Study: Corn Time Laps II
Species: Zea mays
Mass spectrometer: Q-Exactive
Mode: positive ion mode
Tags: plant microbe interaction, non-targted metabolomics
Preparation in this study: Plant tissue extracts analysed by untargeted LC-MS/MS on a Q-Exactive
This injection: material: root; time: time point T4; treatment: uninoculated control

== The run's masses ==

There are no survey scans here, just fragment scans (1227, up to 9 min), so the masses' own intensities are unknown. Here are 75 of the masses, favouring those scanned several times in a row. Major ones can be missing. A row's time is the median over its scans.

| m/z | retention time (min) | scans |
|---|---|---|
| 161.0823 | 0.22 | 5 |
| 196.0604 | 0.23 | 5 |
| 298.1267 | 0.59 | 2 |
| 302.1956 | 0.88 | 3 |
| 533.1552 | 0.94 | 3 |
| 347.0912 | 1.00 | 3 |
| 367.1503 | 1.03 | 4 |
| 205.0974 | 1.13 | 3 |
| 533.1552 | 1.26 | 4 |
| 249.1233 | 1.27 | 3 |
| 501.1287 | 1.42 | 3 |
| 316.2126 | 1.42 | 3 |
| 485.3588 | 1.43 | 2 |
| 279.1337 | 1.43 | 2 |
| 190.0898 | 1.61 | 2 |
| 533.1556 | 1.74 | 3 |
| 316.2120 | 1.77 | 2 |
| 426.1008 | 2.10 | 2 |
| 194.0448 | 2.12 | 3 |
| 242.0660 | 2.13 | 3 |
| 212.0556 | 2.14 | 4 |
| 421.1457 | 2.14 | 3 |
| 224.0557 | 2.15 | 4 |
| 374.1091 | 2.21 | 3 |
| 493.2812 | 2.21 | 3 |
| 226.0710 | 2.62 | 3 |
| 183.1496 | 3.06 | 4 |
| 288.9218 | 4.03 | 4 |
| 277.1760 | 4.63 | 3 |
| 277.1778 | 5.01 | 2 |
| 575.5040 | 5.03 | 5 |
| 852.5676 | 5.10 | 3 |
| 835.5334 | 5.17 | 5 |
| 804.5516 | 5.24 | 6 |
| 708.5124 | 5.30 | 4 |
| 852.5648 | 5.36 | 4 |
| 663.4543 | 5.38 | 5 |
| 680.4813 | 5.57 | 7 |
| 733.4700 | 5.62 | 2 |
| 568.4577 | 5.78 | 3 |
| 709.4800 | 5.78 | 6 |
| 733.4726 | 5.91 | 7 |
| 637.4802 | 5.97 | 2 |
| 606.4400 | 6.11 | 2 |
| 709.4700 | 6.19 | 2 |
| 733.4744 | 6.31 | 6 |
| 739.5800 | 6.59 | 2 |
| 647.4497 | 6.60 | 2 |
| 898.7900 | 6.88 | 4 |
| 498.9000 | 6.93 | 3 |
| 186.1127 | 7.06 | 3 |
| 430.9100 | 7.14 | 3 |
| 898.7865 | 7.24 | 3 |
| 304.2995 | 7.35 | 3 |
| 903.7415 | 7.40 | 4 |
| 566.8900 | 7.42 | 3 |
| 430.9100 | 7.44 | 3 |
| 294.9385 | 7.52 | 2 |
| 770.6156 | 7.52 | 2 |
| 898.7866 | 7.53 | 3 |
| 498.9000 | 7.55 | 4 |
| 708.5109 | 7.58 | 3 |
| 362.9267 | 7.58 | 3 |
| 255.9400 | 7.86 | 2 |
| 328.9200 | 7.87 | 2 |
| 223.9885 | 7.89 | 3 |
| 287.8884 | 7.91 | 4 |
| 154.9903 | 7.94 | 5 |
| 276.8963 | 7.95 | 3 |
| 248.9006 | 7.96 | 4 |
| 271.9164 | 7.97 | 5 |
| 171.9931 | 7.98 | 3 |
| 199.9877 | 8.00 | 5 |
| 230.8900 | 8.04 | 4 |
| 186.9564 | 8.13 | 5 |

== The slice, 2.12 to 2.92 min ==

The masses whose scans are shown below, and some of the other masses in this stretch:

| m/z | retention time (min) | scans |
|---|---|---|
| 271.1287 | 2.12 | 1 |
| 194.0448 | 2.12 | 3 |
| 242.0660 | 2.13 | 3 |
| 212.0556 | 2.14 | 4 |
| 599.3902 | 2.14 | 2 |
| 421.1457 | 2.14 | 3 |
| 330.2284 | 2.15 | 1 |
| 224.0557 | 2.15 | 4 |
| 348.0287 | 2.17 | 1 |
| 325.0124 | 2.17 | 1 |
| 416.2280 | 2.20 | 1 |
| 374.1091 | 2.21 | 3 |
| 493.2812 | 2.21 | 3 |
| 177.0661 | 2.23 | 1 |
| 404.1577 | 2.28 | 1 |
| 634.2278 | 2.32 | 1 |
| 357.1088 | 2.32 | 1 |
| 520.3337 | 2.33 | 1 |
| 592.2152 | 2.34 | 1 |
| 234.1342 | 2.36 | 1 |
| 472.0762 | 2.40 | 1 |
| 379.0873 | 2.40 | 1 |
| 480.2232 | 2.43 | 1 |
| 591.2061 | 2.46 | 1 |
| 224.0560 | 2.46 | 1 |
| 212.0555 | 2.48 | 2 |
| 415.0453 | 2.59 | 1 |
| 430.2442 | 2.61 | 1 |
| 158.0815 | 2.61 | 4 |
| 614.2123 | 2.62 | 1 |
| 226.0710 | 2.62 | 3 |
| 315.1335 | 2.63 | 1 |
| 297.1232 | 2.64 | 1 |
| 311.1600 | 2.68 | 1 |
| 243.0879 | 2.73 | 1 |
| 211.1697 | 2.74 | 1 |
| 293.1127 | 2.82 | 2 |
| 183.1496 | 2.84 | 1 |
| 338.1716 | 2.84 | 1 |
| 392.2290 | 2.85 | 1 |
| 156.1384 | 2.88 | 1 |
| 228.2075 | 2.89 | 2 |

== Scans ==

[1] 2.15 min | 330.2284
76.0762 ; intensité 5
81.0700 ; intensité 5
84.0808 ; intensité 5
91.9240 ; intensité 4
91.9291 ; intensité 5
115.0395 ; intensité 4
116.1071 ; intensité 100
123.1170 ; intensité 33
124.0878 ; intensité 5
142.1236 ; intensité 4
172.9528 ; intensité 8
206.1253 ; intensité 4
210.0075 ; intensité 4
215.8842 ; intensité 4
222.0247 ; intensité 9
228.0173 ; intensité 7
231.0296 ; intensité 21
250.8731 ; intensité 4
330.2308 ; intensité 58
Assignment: Low-mass fragments fit 123.1170 C9H15+, 116.1071 C6H14NO+, 84.0808 C5H10N+, 81.0700 C6H9+. Tentative formulas, best first: C17H32NO5+ 0.40. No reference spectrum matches.

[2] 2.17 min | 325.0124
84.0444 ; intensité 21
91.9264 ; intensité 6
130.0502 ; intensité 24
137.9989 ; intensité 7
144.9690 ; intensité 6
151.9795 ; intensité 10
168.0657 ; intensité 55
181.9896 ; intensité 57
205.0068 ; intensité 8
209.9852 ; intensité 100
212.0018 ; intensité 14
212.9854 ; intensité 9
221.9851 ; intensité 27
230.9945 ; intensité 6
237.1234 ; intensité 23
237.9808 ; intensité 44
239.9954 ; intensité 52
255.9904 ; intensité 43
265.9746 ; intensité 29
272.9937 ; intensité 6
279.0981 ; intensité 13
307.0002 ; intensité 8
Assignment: Low-mass fragments fit 84.0444 C4H6NO+. Possible markers: 84.0444 (glutamate or glutamine fragment). Formula: undetermined. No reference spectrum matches.

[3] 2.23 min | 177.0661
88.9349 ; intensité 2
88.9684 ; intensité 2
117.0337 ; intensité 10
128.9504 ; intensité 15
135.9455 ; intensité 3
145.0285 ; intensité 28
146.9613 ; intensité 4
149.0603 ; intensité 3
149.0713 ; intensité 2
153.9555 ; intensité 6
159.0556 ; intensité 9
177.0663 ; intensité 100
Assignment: Precursor loses H2O to 159.0556. Assigned ions: 159.0556 C9H7N2O+, 149.0713 C8H9N2O+, 117.0337 C8H5O+. Ion C9H9N2O2+, likely [M+H]+ of C9H8N2O2; structure open.

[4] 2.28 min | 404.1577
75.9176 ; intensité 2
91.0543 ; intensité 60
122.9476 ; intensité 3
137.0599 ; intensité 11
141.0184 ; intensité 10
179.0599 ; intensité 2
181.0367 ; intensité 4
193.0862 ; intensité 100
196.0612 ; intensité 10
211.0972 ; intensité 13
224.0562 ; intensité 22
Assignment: Low-mass fragments fit 141.0184 C6H5O4+, 91.0543 C7H7+. Possible markers: 91.0543 (benzyl or tropylium). Formula: undetermined. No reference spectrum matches.

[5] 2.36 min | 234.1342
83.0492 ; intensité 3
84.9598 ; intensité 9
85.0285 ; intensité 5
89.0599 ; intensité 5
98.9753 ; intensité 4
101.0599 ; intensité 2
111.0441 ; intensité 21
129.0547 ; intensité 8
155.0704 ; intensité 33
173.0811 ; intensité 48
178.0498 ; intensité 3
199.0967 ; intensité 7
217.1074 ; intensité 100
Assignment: Fragment formulas: 217.1074 C10H17O5+, 199.0967 C10H15O4+, 173.0811 C8H13O4+, 155.0704 C8H11O3+, 129.0547 C6H9O3+, 111.0441 C6H7O2+. Ion formula C10H20NO5+; adduct and structure open. Confidence 1.00.

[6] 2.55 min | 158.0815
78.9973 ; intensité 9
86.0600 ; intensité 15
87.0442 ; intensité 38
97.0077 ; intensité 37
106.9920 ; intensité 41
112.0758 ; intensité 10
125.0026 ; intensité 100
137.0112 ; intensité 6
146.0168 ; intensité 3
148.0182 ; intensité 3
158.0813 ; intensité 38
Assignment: Precursor loses CH2O2 to 112.0758. Best ion formula, uncertain: C7H12NO3+. The call may need more than this one scan. Some main peaks are unassigned, so the spectrum may be mixed.

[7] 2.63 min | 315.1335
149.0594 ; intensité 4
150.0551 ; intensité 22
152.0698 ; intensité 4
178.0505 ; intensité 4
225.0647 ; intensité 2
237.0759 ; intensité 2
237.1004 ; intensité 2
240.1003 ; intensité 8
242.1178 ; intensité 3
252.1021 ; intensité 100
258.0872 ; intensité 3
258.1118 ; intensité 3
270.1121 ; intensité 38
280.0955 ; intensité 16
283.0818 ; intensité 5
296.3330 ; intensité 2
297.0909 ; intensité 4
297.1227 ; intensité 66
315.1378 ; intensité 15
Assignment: Fragment formulas: 297.1227 C17H17N2O3+, 252.1021 C16H14NO2+. Ion C17H19N2O4+, likely [M+H]+ of C17H18N2O4; structure open. Confidence 0.74.

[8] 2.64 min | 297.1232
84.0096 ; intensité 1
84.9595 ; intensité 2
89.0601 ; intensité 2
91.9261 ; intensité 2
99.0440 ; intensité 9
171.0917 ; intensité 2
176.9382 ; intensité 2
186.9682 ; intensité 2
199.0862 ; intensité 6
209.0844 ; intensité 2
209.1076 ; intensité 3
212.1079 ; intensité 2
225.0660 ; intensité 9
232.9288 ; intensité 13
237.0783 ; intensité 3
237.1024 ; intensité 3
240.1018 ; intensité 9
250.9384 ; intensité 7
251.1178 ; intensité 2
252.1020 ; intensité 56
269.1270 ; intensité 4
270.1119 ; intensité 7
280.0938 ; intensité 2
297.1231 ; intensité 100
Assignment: Comes out with scan 7, and together they fit one molecule, C17H18N2O4, as [M+H]+ there and [M+H-H2O]+ here. So this ion is probably C17H17N2O3+.

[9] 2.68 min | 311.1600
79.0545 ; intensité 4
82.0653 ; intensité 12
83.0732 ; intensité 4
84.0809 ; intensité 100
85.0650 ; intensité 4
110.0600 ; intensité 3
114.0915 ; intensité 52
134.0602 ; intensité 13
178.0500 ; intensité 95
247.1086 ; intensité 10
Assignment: Peaks explained: 247.1086 C13H15N2O3+, 178.0500 C9H8NO3+, 134.0602 C8H8NO+, 114.0915 C6H12NO+, 84.0809 C5H10N+, 82.0653 C5H8N+. Formula only (level 4): C15H22N2O5, [M+H]+.

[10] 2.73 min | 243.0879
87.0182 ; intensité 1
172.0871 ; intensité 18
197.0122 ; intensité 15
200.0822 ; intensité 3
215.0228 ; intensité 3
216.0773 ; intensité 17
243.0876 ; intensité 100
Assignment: Fragment formulas: 216.0773 C11H10N3O2+, 200.0822 C11H10N3O+, 172.0871 C10H10N3+, 87.0182 C2H3N2O2+. lumichrome, Cc1cc2nc3[nH]c(=O)[nH]c(=O)c3nc2cc1C; C12H10N4O2, [M+H]+. No standard was run. Confidence 0.92. Likely class: Pteridines and derivatives.
Structure candidates for C12H10N4O2 [M+H]+, most likely first:
- lumichrome, Cc1cc2nc3[nH]c(=O)[nH]c(=O)c3nc2cc1C (92%)
- other (8%)

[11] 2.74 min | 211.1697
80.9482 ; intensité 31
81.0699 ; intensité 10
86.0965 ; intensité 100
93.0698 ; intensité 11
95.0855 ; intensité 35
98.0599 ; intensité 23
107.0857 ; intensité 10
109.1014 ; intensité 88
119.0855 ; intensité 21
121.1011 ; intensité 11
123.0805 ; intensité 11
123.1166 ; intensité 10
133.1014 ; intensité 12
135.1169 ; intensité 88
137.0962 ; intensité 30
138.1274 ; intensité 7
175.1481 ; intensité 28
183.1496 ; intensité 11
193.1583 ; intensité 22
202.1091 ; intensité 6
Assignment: Precursor loses H2O to 193.1583, 2 H2O to 175.1481. Low-mass fragments fit 137.0962 C9H13O+, 135.1169 C10H15+, 109.1014 C8H13+, 95.0855 C7H11+, 93.0698 C7H9+. Formula: undetermined. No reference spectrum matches.

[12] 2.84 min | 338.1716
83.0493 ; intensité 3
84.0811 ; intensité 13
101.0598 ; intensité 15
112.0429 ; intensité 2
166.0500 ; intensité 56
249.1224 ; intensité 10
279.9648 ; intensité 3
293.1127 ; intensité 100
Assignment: Peaks explained: 293.1127 C14H17N2O5+, 166.0500 C8H8NO3+, 101.0598 C5H9O2+. Ion formula C16H24N3O5+; adduct and structure open. Confidence 0.99.

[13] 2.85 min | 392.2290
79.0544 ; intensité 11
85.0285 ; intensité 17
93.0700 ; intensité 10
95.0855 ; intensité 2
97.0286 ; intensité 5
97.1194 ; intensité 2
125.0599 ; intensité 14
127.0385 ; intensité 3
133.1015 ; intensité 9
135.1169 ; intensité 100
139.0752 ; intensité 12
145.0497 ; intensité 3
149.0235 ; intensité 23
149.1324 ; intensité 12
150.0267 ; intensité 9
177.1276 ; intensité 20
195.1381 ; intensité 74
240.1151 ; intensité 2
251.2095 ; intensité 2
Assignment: Assigned product ions: 195.1381 C12H19O2+, 177.1276 C12H17O+, 135.1169 C10H15+. [M+NH4]+ of C18H30O8. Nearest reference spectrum 2-[2-[(Z)-pent-2-enyl]-3-[3,4,5-trihydroxy-6-(hydroxymethyl)oxan-2-yl]oxycyclopentyl]acetic acid, CCC=CCC1C(CC(=O)O)CCC1OC1OC(CO)C(O)C(O)C1O; the fit is partial, so an isomer is as likely. Class: Lipids and lipid-like molecules > Fatty Acyls.

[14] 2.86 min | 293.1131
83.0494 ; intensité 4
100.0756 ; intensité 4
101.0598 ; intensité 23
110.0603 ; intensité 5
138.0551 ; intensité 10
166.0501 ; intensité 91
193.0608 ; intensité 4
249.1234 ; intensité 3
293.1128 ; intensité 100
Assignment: Peaks explained: 166.0501 C8H8NO3+, 138.0551 C7H8NO2+, 101.0598 C5H9O2+. Precursor ion composition C14H17N2O5+; no structure assigned.

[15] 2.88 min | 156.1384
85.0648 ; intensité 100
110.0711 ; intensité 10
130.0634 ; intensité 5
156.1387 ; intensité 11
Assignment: Ion formula C9H18NO+; adduct and structure open. Confidence 0.94.

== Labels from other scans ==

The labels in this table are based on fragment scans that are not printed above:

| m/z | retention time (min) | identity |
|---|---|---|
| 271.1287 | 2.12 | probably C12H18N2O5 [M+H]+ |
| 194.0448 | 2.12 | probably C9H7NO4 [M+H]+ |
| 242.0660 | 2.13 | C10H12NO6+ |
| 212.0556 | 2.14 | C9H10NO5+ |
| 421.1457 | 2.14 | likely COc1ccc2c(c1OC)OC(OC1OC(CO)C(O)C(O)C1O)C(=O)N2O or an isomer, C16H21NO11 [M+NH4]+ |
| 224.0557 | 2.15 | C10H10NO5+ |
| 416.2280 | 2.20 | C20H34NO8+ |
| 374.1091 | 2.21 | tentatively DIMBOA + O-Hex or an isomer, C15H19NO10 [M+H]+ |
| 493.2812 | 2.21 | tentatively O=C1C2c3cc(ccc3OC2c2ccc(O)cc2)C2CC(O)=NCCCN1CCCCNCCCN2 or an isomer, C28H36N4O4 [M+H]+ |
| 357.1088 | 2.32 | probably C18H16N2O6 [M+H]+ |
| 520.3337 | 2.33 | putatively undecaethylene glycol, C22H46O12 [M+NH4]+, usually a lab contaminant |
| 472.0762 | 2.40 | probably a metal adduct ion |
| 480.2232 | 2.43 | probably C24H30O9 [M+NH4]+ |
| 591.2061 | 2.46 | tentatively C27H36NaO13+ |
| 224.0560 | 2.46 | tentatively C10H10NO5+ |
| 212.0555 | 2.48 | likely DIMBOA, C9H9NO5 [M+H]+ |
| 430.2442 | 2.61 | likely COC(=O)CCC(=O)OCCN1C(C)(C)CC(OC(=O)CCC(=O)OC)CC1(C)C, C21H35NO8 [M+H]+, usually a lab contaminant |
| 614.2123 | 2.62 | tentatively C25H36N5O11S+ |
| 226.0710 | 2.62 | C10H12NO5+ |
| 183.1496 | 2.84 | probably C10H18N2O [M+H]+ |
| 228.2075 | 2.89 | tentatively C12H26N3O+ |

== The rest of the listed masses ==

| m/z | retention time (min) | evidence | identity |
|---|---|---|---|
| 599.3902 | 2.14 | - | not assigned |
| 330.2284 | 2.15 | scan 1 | not assigned |
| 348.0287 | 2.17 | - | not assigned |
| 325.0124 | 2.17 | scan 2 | not assigned |
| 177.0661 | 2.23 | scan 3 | probably C9H8N2O2 [M+H]+ |
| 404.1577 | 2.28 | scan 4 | not assigned |
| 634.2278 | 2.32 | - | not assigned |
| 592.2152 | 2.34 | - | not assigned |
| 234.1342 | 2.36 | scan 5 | C10H20NO5+ |
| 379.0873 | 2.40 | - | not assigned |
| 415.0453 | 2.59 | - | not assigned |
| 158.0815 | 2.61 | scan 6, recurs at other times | tentatively C7H12NO3+ (the spectrum may be mixed) (perhaps background, or a peak's tail) |
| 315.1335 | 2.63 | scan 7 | probably C17H18N2O4 [M+H]+ |
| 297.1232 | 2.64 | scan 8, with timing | probably [M+H-H2O]+ of the molecule that gives 315.1335 (C17H18N2O4) |
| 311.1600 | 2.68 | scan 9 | probably C15H22N2O5 [M+H]+ |
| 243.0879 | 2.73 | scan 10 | lumichrome, C12H10N4O2 [M+H]+ |
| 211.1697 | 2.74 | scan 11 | not assigned |
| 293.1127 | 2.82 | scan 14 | C14H17N2O5+ |
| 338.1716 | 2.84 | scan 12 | C16H24N3O5+ |
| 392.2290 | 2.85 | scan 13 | tentatively 2-[2-[(Z)-pent-2-enyl]-3-[3,4,5-trihydroxy-6-(hydroxymethyl)oxan-2-yl]oxycyclopentyl]acetic acid or an isomer, C18H30O8 [M+NH4]+ |
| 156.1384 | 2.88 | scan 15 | C9H18NO+ |

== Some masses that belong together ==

- At 2.63 min, 2 masses probably come from one molecule, C17H18N2O4: 315.1335 [M+H]+ and 297.1232 [M+H-H2O]+.